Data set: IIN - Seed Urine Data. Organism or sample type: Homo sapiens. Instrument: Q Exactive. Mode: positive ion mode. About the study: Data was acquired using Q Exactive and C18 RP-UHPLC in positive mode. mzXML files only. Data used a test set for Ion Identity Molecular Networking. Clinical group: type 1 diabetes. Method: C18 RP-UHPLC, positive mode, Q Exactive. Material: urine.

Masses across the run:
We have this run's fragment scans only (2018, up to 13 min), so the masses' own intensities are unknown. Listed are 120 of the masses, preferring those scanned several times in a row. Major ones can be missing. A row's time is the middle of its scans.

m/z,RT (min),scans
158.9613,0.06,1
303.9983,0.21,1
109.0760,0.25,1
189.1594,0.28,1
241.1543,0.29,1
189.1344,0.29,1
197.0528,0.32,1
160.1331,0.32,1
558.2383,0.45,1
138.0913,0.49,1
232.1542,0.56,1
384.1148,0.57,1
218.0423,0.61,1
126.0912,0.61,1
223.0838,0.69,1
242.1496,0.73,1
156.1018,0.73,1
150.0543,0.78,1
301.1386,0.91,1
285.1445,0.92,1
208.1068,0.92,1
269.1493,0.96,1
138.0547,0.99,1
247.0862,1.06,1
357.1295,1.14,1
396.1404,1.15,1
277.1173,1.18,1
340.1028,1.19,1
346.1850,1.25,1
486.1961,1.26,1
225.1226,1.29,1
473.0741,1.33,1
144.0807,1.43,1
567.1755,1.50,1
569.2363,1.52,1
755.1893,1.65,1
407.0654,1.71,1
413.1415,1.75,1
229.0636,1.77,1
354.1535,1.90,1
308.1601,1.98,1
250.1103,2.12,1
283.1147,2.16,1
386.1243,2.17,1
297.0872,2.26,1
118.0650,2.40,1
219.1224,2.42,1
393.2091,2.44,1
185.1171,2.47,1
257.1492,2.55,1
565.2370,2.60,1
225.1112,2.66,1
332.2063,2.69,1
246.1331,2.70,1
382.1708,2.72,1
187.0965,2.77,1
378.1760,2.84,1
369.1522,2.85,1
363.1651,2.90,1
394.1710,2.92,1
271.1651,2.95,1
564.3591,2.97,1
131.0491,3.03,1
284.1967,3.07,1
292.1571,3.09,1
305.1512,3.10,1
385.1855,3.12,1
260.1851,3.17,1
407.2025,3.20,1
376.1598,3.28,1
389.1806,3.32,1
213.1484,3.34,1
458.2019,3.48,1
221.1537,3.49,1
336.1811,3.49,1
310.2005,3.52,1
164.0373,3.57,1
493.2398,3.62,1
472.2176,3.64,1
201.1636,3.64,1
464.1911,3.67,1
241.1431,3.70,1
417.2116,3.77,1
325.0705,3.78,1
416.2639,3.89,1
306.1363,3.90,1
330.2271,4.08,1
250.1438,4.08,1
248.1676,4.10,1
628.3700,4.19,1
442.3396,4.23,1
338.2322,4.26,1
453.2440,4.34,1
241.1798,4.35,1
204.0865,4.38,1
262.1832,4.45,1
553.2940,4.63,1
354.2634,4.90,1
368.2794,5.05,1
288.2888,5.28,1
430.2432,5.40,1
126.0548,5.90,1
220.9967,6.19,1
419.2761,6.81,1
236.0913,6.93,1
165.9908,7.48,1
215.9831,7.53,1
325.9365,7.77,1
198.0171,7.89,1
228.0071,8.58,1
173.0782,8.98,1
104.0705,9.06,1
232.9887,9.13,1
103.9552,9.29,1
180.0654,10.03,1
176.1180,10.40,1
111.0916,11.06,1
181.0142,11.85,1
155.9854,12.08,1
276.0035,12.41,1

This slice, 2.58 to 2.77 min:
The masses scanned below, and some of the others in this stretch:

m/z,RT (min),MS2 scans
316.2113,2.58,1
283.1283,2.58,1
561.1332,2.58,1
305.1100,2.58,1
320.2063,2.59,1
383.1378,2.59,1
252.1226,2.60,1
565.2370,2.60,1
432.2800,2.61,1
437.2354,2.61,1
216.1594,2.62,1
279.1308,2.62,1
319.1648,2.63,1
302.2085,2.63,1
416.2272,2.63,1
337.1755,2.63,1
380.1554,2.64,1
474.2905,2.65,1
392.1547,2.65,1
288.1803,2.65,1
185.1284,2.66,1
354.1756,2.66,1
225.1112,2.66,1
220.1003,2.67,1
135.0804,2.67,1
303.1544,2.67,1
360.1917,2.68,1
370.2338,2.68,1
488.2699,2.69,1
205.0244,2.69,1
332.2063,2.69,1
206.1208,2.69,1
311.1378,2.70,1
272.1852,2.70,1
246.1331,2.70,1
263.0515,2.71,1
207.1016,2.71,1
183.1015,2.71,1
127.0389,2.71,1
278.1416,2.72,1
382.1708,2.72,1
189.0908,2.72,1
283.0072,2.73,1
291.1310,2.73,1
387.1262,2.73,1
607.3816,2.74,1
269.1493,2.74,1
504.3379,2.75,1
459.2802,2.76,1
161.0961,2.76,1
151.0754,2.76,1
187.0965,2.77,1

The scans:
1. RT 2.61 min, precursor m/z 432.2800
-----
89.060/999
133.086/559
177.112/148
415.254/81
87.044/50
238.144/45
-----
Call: [M+NH4]+ of C18H38O10, probably Nonaethylene glycol, OCCOCCOCCOCCOCCOCCOCCOCCOCCO. (p = 0.88).
Ranked candidates for C18H38O10 [M+NH4]+:
Nonaethylene glycol, OCCOCCOCCOCCOCCOCCOCCOCCOCCO, p=88%
something else, p=12%
Annotated peaks:
m/z 87.044 C4H7O2+
m/z 89.060 C4H9O2+ (*CCOCCO)
m/z 133.086 C6H13O3+ (*CCOCCOCCO)
m/z 177.112 C8H17O4+ (*CCOCCOCCOCCO)
m/z 415.254 C18H39O10+

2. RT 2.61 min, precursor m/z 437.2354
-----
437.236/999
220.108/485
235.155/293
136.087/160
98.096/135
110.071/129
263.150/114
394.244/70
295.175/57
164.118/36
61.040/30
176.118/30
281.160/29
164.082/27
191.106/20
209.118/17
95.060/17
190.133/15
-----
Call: Appears at about the same time as scan 1, and together they fit one molecule, C18H38O10, as [M+NH4]+ there and [M+Na]+ here. So this ion is probably C18H38NaO10+.

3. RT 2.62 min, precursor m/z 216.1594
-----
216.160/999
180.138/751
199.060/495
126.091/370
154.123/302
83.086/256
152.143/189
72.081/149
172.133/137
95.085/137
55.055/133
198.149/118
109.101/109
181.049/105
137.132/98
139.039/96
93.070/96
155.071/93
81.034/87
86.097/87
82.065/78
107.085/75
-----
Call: C11H22NO3+; most likely C11H21NO3 as [M+H]+. No structure assigned. (p = 0.79).
Annotated peaks:
m/z 55.055 C4H7+
m/z 72.081 C4H10N+
m/z 81.034 C5H5O+
m/z 82.065 C5H8N+
m/z 83.086 C6H11+
m/z 86.097 C5H12N+
m/z 93.070 C7H9+
m/z 95.085 C7H11+
m/z 107.085 C8H11+
m/z 109.101 C8H13+
m/z 126.091 C7H12NO+
m/z 137.132 C10H17+
m/z 152.143 C10H18N+
m/z 154.123 C9H16NO+
m/z 172.133 C9H18NO2+
m/z 180.138 C11H18NO+
m/z 198.149 C11H20NO2+
m/z 216.160 C11H22NO3+ precursor

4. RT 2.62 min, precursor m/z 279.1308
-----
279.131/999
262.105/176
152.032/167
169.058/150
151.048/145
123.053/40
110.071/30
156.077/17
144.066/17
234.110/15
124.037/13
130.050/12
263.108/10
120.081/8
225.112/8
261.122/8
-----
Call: C12H20N2NaO4+; most likely C12H20N2O4 as [M+Na]+. No structure assigned. (p = 0.97).
Ranked candidates for C12H20N2O4 [M+Na]+:
5-amino-2-(hept-2-enoylamino)-5-oxopentanoic acid, CCCCC=CC(=O)NC(CCC(N)=O)C(=O)O (in silico), p=12%
N(2)-[(2E)-3-methylhex-2-enoyl]-glutamine, CCCC(C)=CC(=O)NC(CCC(N)=O)C(=O)O, p=4%
something else, p=84%
Annotated peaks:
m/z 120.081 C8H10N+
m/z 123.053 C4H8N2NaO+
m/z 124.037 C4H7NNaO2+
m/z 130.050 C5H8NO3+
m/z 144.066 C6H10NO3+
m/z 151.048 C5H8N2NaO2+
m/z 152.032 C5H7NNaO3+
m/z 169.058 C5H10N2NaO3+
m/z 225.112 C12H17O4+
m/z 234.110 C11H17NNaO3+
m/z 261.122 C12H18N2NaO3+
m/z 262.105 C12H17NNaO4+
m/z 279.131 C12H20N2NaO4+ precursor

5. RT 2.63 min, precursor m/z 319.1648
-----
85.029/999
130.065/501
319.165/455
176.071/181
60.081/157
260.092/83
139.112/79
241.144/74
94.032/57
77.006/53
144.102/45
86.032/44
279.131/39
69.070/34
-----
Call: [M+H]+ of C17H22N2O4, probably C[N+](C)(C)CC(CC(=O)[O-])OC(=O)Cc1c[nH]c2ccccc12. (p = 0.71).
Ranked candidates for C17H22N2O4 [M+H]+:
C[N+](C)(C)CC(CC(=O)[O-])OC(=O)Cc1c[nH]c2ccccc12, p=71%
something else, p=29%
Annotated peaks:
m/z 60.081 C3H10N+ protonated trimethylamine
m/z 85.029 C4H5O2+ acylcarnitine marker
m/z 130.065 C9H8N+ indolylmethyl (quinolinium)
m/z 139.112 C9H15O+
m/z 144.102 C7H14NO2+ (*C(CC(=O)[O-])C[N+](C)(C)C)
m/z 176.071 C10H10NO2+ (*OC(=O)Cc1c[nH]c2ccccc12)
m/z 241.144 C13H21O4+
m/z 260.092 C14H14NO4+
m/z 319.165 C17H23N2O4+ precursor

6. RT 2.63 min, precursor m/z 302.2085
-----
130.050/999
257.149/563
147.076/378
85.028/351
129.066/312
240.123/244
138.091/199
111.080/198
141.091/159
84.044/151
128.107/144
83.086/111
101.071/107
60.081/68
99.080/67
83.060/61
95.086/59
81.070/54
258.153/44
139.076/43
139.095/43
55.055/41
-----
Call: Small ions: 147.076 C5H11N2O3+, 141.091 C8H13O2+, 138.091 C8H12NO+, 130.050 C5H8NO3+, 129.066 C5H9N2O2+, 128.107 C7H14NO+, 111.080 C7H11O+, 101.071 C4H9N2O+, 99.080 C6H11O+, 95.086 C7H11+, 85.028 C4H5O2+, 84.044 C4H6NO+, 83.086 C6H11+, 83.060 C4H7N2+, 81.070 C6H9+, 60.081 C3H10N+.

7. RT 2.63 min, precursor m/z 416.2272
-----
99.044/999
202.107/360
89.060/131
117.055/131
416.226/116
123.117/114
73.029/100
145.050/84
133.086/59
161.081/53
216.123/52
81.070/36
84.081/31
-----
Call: Tentative composition C20H34NO8+. (p = 0.56).
Annotated peaks:
m/z 73.029 C3H5O2+
m/z 89.060 C4H9O2+
m/z 99.044 C5H7O2+
m/z 117.055 C5H9O3+
m/z 123.117 C9H15+
m/z 133.086 C6H13O3+
m/z 145.050 C6H9O4+
m/z 161.081 C7H13O4+
m/z 202.107 C9H16NO4+
m/z 216.123 C10H18NO4+
m/z 416.226 C20H34NO8+ precursor

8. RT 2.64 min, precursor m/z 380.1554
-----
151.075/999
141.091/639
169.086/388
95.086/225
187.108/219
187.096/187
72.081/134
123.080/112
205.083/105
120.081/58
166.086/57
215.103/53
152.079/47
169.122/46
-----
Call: C15H26NO10+; most likely C15H22O10 as [M+NH4]+. No structure assigned. (p = 0.80).
Annotated peaks:
m/z 95.086 C7H11+
m/z 123.080 C8H11O+
m/z 141.091 C8H13O2+
m/z 151.075 C9H11O2+
m/z 166.086 C9H12NO2+
m/z 169.086 C9H13O3+
m/z 169.122 C10H17O2+
m/z 187.096 C9H15O4+

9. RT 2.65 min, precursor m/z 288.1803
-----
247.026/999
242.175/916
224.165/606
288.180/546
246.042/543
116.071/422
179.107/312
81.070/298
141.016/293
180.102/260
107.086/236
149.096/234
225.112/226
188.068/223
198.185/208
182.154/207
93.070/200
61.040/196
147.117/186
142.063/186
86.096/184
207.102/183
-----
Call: Composition C14H26NO5+; not identified further. (p = 0.91).
Annotated peaks:
m/z 81.070 C6H9+
m/z 86.096 C5H12N+
m/z 93.070 C7H9+
m/z 107.086 C8H11+
m/z 116.071 C5H10NO2+
m/z 147.117 C11H15+
m/z 149.096 C10H13O+
m/z 179.107 C11H15O2+
m/z 182.154 C11H20NO+
m/z 198.185 C12H24NO+
m/z 207.102 C12H15O3+
m/z 224.165 C13H22NO2+
m/z 225.112 C12H17O4+
m/z 242.175 C13H24NO3+
m/z 288.180 C14H26NO5+ precursor

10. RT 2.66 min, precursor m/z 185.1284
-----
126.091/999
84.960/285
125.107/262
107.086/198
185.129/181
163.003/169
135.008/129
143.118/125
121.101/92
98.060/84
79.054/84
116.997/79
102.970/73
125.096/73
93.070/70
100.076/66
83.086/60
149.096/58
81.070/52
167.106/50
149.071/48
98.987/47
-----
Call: C9H17N2O2+; most likely C9H16N2O2 as [M+H]+. No structure assigned. (p = 0.75).
Ranked candidates for C9H16N2O2 [M+H]+:
N-[3-(2-oxopyrrolidin-1-yl)propyl]acetamide, CC(=O)NCCCN1CCCC1=O, p=46%
something else, p=54%
Annotated peaks:
m/z 79.054 C6H7+
m/z 81.070 C6H9+
m/z 83.086 C6H11+
m/z 93.070 C7H9+
m/z 98.060 C5H8NO+
m/z 100.076 C5H10NO+
m/z 107.086 C8H11+
m/z 125.096 C8H13O+
m/z 125.107 C7H13N2+
m/z 126.091 C7H12NO+
m/z 143.118 C7H15N2O+
m/z 185.129 C9H17N2O2+ precursor

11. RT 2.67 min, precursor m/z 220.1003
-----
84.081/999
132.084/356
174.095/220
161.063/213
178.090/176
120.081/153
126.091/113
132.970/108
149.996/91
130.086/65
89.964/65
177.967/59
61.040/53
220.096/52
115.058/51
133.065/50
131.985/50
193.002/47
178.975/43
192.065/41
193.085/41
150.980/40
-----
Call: C9H18NO3S+; most likely C9H17NO3S as [M+H]+. No structure assigned. (p = 0.99).
Ranked candidates for C9H17NO3S [M+H]+:
2-acetamido-6-methylsulfanylhexanoic acid, CSCCCCC(NC(C)=O)C(=O)O (in silico), p=18%
something else, p=82%
Annotated peaks:
m/z 84.081 C5H10N+
m/z 89.964 CNO2S+
m/z 115.058 C6H11S+
m/z 120.081 C8H10N+
m/z 126.091 C7H12NO+
m/z 130.086 C6H12NO2+
m/z 132.084 C6H14NS+
m/z 133.065 C9H9O+
m/z 161.063 C7H13O2S+
m/z 174.095 C8H16NOS+
m/z 178.090 C7H16NO2S+

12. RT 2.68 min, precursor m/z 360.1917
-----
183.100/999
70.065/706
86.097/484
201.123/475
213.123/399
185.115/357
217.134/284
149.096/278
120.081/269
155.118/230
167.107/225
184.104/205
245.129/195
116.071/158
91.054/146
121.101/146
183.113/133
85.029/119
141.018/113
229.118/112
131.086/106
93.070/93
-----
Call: Tentatively Phe-Pro-Pro, NC(Cc1ccccc1)C(=O)N1CCCC1C(=O)N1CCCC1C(=O)O or a related isomer (C19H25N3O4, [M+H]+). This scan alone may not settle the call. (p = 0.70).
Annotated peaks:
m/z 70.065 C4H8N+
m/z 85.029 C4H5O2+
m/z 86.097 C5H12N+
m/z 91.054 C7H7+
m/z 93.070 C7H9+
m/z 116.071 C5H10NO2+
m/z 120.081 C8H10N+
m/z 121.101 C9H13+
m/z 131.086 C10H11+
m/z 141.018 C6H5O4+
m/z 149.096 C10H13O+
m/z 155.118 C8H15N2O+
m/z 167.107 C10H15O2+
m/z 183.100 C8H13N3O2+•
m/z 183.113 C9H15N2O2+
m/z 201.123 C9H17N2O3+
m/z 213.123 C10H17N2O3+
m/z 217.134 C13H17N2O+
m/z 229.118 C10H17N2O4+
m/z 245.129 C14H17N2O2+

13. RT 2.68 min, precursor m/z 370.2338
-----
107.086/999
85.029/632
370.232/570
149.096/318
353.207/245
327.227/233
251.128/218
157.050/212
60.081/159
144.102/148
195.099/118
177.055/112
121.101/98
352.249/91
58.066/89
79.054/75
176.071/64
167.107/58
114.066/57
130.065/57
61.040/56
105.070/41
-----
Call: Formula C18H31N3O5 ([M+H]+), rings plus double bonds: 5. No structure assigned.
Annotated peaks:
m/z 58.066 C3H8N+
m/z 60.081 C3H10N+
m/z 79.054 C6H7+
m/z 85.029 C4H5O2+
m/z 105.070 C8H9+
m/z 107.086 C8H11+
m/z 114.066 C4H8N3O+
m/z 121.101 C9H13+
m/z 130.065 C9H8N+
m/z 144.102 C7H14NO2+
m/z 149.096 C10H13O+
m/z 157.050 C7H9O4+
m/z 167.107 C10H15O2+
m/z 176.071 C10H10NO2+
m/z 177.055 C10H9O3+
m/z 195.099 C9H13N3O2+•
m/z 251.128 C14H19O4+
m/z 327.227 C17H31N2O4+
m/z 353.207 C18H29N2O5+
m/z 370.232 C18H32N3O5+ precursor

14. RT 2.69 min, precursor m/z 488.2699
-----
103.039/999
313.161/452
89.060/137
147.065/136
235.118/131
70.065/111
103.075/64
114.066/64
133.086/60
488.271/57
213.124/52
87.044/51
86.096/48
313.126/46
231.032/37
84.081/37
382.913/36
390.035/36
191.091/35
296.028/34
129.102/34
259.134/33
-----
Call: Tentative composition C20H42NO12+. (p = 0.51).
Ranked candidates for C20H38O12 [M+NH4]+:
COC(=O)CCOCCOCCOCCOCCOCCOCCOCCOCC(=O)O, p=11%
COC(=O)COCCOCCOCCOCCOCCOCCOCCOCC(=O)OC, p=6%
CC(=O)OCCOCCOCCOCCOCCOCCOCCOCCOCC(=O)O, p=5%
something else, p=78%
Annotated peaks:
m/z 87.044 C4H7O2+
m/z 89.060 C4H9O2+
m/z 103.039 C4H7O3+
m/z 103.075 C5H11O2+
m/z 133.086 C6H13O3+
m/z 147.065 C6H11O4+
m/z 235.118 C10H19O6+
m/z 488.271 C20H42NO12+ precursor

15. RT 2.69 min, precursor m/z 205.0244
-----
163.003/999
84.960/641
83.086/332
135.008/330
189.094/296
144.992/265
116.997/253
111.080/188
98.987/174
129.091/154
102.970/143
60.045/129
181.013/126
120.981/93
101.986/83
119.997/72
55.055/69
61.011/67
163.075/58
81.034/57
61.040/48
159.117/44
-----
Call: Likely calcium adduct ion: CaC3H9N4O4+. (p = 0.82)

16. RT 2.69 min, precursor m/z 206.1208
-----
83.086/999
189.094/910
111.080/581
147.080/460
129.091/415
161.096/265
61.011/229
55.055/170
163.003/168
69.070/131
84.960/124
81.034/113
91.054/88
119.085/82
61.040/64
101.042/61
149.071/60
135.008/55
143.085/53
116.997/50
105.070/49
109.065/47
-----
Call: Tentative composition C9H20NO2S+. (p = 0.63).
Annotated peaks:
m/z 55.055 C4H7+
m/z 61.011 C2H5S+
m/z 69.070 C5H9+
m/z 81.034 C5H5O+
m/z 83.086 C6H11+
m/z 91.054 C7H7+
m/z 101.042 C5H9S+
m/z 105.070 C8H9+
m/z 109.065 C7H9O+
m/z 111.080 C7H11O+
m/z 119.085 C9H11+
m/z 129.091 C7H13O2+
m/z 189.094 C9H17O2S+

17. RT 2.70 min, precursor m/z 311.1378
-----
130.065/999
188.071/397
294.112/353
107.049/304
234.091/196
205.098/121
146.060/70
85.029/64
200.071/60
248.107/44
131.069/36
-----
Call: Tentatively O=C(O)C(Cc1c[nH]c2ccccc12)NCc1ccc(O)cc1 or a related isomer (C18H18N2O3, [M+H]+). (p = 0.52).
Ranked candidates for C18H18N2O3 [M+H]+:
O=C(O)C(Cc1c[nH]c2ccccc12)NCc1ccc(O)cc1, p=31%
something else, p=69%
Annotated peaks:
m/z 85.029 C4H5O2+
m/z 107.049 C7H7O+
m/z 130.065 C9H8N+
m/z 146.060 C9H8NO+
m/z 188.071 C11H10NO2+
m/z 200.071 C12H10NO2+
m/z 205.098 C11H13N2O2+
m/z 234.091 C16H12NO+
m/z 248.107 C17H14NO+
m/z 294.112 C18H16NO3+

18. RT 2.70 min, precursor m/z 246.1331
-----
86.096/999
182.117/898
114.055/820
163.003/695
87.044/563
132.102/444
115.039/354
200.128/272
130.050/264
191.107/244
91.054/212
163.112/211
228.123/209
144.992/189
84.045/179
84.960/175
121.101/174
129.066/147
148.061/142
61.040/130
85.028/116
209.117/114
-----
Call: C11H20NO5+; most likely C11H19NO5 as [M+H]+. No structure assigned. (p = 0.99).
Ranked candidates for C11H19NO5 [M+H]+:
2-(4-carboxybutanoylamino)-3-methylpentanoic acid, CCC(C)C(NC(=O)CCCC(=O)O)C(=O)O, p=16%
something else, p=84%
Annotated peaks:
m/z 84.045 C4H6NO+
m/z 85.028 C4H5O2+
m/z 86.096 C5H12N+
m/z 87.044 C4H7O2+
m/z 91.054 C7H7+
m/z 114.055 C5H8NO2+
m/z 115.039 C5H7O3+
m/z 121.101 C9H13+
m/z 130.050 C5H8NO3+
m/z 132.102 C6H14NO2+
m/z 148.061 C5H10NO4+
m/z 182.117 C10H16NO2+
m/z 200.128 C10H18NO3+
m/z 228.123 C11H18NO4+

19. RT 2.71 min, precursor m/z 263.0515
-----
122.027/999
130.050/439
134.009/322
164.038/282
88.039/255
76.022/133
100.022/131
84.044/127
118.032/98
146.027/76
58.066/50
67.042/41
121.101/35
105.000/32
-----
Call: [M+H]+ of C9H14N2O3S2, probably N-Acetyl-S-(N-allylthiocarbamoyl)-cysteine, C=CCNC(=S)SCC(NC(C)=O)C(=O)O. (p = 0.74). Likely class: Carboxylic acids and derivatives.
Ranked candidates for C9H14N2O3S2 [M+H]+:
N-Acetyl-S-(N-allylthiocarbamoyl)-cysteine, C=CCNC(=S)SCC(NC(C)=O)C(=O)O, p=74%
something else, p=26%
Annotated peaks:
m/z 58.066 C3H8N+
m/z 76.022 C2H6NS+
m/z 84.044 C4H6NO+
m/z 88.039 C3H6NO2+
m/z 100.022 C4H6NS+ (*C(=S)NCC=C)
m/z 118.032 C4H8NOS+
m/z 122.027 C3H8NO2S+
m/z 130.050 C5H8NO3+ (*CC(NC(C)=O)C(=O)O)
m/z 134.009 C4H8NS2+ (*SC(=S)NCC=C)
m/z 146.027 C5H8NO2S+
m/z 164.038 C5H10NO3S+ (*SCC(NC(C)=O)C(=O)O)

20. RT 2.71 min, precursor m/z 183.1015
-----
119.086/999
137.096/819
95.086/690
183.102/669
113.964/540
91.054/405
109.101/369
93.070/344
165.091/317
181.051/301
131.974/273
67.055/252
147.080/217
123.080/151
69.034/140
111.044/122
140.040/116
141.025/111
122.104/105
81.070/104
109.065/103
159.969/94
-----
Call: C10H15O3+; most likely C10H14O3 as [M+H]+. No structure assigned. (p = 0.80).
Annotated peaks:
m/z 67.055 C5H7+
m/z 69.034 C4H5O+
m/z 81.070 C6H9+
m/z 91.054 C7H7+
m/z 93.070 C7H9+
m/z 95.086 C7H11+
m/z 109.065 C7H9O+
m/z 109.101 C8H13+
m/z 111.044 C6H7O2+
m/z 119.086 C9H11+
m/z 123.080 C8H11O+
m/z 137.096 C9H13O+
m/z 147.080 C10H11O+
m/z 165.091 C10H13O2+
m/z 183.102 C10H15O3+ precursor

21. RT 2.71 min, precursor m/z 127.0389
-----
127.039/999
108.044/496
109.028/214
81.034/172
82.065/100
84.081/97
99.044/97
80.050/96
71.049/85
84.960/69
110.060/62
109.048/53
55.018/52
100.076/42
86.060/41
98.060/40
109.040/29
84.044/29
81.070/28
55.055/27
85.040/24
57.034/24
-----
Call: Neutral losses: H2O to 109.028, CO to 99.044, CH2O2 to 81.034. Small ions: 109.028 C6H5O2+, 99.044 C5H7O2+, 81.034 C5H5O+, 71.049 C4H7O+, 55.055 C4H7+, 55.018 C3H3O+.

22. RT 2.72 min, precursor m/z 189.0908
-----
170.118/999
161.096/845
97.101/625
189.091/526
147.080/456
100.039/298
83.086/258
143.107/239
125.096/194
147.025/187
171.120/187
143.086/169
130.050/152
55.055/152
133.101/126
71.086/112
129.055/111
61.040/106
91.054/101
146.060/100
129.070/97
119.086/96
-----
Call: Composition C12H13O2+; not identified further.

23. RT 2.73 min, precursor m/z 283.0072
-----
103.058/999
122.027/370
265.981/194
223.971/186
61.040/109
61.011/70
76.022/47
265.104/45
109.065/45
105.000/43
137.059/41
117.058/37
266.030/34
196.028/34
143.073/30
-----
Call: Composition C11H12BrN2O2+; not identified further. This scan alone may not settle the call. Some main peaks are unassigned, so the spectrum may be mixed.

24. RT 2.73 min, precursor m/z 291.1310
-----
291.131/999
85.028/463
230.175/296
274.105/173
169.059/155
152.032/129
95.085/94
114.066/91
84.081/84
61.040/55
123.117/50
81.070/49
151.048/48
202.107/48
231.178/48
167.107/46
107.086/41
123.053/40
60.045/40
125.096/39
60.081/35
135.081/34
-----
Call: C13H20N2NaO4+; most likely C13H20N2O4 as [M+Na]+. No structure assigned. (p = 0.75).
Annotated peaks:
m/z 60.045 C2H6NO+
m/z 60.081 C3H10N+
m/z 81.070 C6H9+
m/z 84.081 C5H10N+
m/z 85.028 C4H5O2+
m/z 95.085 C7H11+
m/z 107.086 C8H11+
m/z 123.053 C4H8N2NaO+
m/z 123.117 C9H15+
m/z 125.096 C8H13O+
m/z 135.081 C9H11O+
m/z 151.048 C5H8N2NaO2+
m/z 152.032 C5H7NNaO3+
m/z 167.107 C10H15O2+
m/z 169.059 C5H10N2NaO3+
m/z 202.107 C9H16NO4+
m/z 274.105 C13H17NNaO4+
m/z 291.131 C13H20N2NaO4+ precursor

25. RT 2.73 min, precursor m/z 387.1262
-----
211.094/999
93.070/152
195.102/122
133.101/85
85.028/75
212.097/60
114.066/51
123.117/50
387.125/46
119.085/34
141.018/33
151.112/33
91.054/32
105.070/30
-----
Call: C15H24NaO10+; most likely C15H24O10 as [M+Na]+. No structure assigned. Another ion of the same compound would help confirm this. (p = 0.91).
Annotated peaks:
m/z 85.028 C4H5O2+
m/z 93.070 C7H9+
m/z 123.117 C9H15+
m/z 133.101 C10H13+
m/z 195.102 C11H15O3+
m/z 211.094 C9H16NaO4+
m/z 387.125 C15H24NaO10+ precursor

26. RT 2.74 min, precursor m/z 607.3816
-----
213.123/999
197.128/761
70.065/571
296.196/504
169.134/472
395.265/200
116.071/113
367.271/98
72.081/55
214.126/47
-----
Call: Tentatively CC(C)C(NC(=O)C1CCCN1)C(=O)NC(C(=O)NC(C(=O)N1CCCC1C(=O)N1CCCC1C(=O)O)C(C)C)C(C)C or a related isomer (C30H50N6O7, [M+H]+). (p = 0.62).
Annotated peaks:
m/z 70.065 C4H8N+
m/z 72.081 C4H10N+
m/z 116.071 C5H10NO2+
m/z 169.134 C9H17N2O+
m/z 197.128 C10H17N2O2+
m/z 213.123 C10H17N2O3+
m/z 296.196 C15H26N3O3+
m/z 367.271 C19H35N4O3+
m/z 395.265 C20H35N4O4+

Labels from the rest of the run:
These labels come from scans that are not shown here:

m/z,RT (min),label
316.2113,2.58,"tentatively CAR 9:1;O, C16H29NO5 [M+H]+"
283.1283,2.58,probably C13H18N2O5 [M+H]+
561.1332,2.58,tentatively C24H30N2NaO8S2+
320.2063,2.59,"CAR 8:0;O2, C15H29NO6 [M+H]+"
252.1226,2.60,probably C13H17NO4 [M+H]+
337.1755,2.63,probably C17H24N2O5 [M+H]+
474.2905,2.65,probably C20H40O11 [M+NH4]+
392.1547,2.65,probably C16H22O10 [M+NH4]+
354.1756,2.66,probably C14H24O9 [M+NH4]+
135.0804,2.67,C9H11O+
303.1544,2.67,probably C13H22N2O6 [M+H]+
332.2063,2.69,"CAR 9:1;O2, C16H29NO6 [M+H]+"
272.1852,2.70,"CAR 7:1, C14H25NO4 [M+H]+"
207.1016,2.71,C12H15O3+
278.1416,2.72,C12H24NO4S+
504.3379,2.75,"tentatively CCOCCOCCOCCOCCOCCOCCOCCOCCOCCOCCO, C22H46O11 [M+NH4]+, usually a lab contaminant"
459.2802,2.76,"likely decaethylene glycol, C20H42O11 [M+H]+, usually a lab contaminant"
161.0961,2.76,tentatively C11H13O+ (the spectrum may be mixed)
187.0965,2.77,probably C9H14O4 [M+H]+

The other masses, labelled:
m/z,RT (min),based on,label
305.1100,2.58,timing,probably [M+Na]+ of the molecule that gives 283.1283 (C13H18N2O5)
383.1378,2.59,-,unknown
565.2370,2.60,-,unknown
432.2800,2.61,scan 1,"likely Nonaethylene glycol, C18H38O10 [M+NH4]+, usually a lab contaminant"
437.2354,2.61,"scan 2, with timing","probably [M+Na]+ of the molecule that gives 432.2800 (likely Nonaethylene glycol), usually a lab contaminant"
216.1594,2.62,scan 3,probably C11H21NO3 [M+H]+
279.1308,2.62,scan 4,probably C12H20N2O4 [M+Na]+
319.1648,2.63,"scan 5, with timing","likely C[N+](C)(C)CC(CC(=O)[O-])OC(=O)Cc1c[nH]c2ccccc12, C17H22N2O4 [M+H]+, though it may just be [M+H-H2O]+ of the molecule that gives 337.1755 (C17H24N2O5)"
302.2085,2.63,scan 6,unknown
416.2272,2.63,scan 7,tentatively C20H34NO8+
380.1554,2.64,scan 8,probably C15H22O10 [M+NH4]+
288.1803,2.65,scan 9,C14H26NO5+
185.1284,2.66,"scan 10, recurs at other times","probably C9H16N2O2 [M+H]+ (perhaps background, or a peak's tail)"
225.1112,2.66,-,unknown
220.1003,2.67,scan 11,probably C9H17NO3S [M+H]+
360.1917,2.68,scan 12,"tentatively Phe-Pro-Pro or an isomer, C19H25N3O4 [M+H]+"
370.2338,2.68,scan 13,probably C18H31N3O5 [M+H]+
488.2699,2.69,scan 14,tentatively C20H42NO12+
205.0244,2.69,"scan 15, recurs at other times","probably a calcium adduct ion (perhaps background, or a peak's tail)"
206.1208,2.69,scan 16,tentatively C9H20NO2S+
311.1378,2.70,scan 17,"tentatively O=C(O)C(Cc1c[nH]c2ccccc12)NCc1ccc(O)cc1 or an isomer, C18H18N2O3 [M+H]+"
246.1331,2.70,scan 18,probably C11H19NO5 [M+H]+
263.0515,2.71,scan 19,"likely N-Acetyl-S-(N-allylthiocarbamoyl)-cysteine, C9H14N2O3S2 [M+H]+"
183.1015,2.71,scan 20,probably C10H14O3 [M+H]+
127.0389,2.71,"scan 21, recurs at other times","unknown (perhaps background, or a peak's tail)"
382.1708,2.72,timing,probably [M+NH4]+ of the molecule that gives 387.1262 (C15H24O10)
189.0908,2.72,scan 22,probably C12H13O2+
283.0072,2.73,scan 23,probably C11H12BrN2O2+ (the spectrum may be mixed)
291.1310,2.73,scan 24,probably C13H20N2O4 [M+Na]+
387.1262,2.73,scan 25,probably C15H24O10 [M+Na]+
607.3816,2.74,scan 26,"tentatively CC(C)C(NC(=O)C1CCCN1)C(=O)NC(C(=O)NC(C(=O)N1CCCC1C(=O)N1CCCC1C(=O)O)C(C)C)C(C)C or an isomer, C30H50N6O7 [M+H]+"
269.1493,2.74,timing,probably [M+H]+ of the molecule that gives 291.1310 (C13H20N2O4)
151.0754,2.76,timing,probably [M+H-2H2O]+ of the molecule that gives 187.0965 (C9H14O4)

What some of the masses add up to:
- At 2.58 min, 2 masses probably come from one molecule, C13H18N2O5: 283.1283 [M+H]+ and 305.1100 [M+Na]+.
- At 2.61 min, 2 masses probably come from one molecule, likely Nonaethylene glycol (C18H38O10), usually a lab contaminant: 432.2800 [M+NH4]+ and 437.2354 [M+Na]+.
- At 2.73 min, 2 masses probably come from one molecule, C13H20N2O4: 291.1310 [M+Na]+ and 269.1493 [M+H]+.
- At 2.73 min, 2 masses probably come from one molecule, C15H24O10: 387.1262 [M+Na]+ and 382.1708 [M+NH4]+.
- At 2.77 min, 2 masses probably come from one molecule, C9H14O4: 187.0965 [M+H]+ and 151.0754 [M+H-2H2O]+.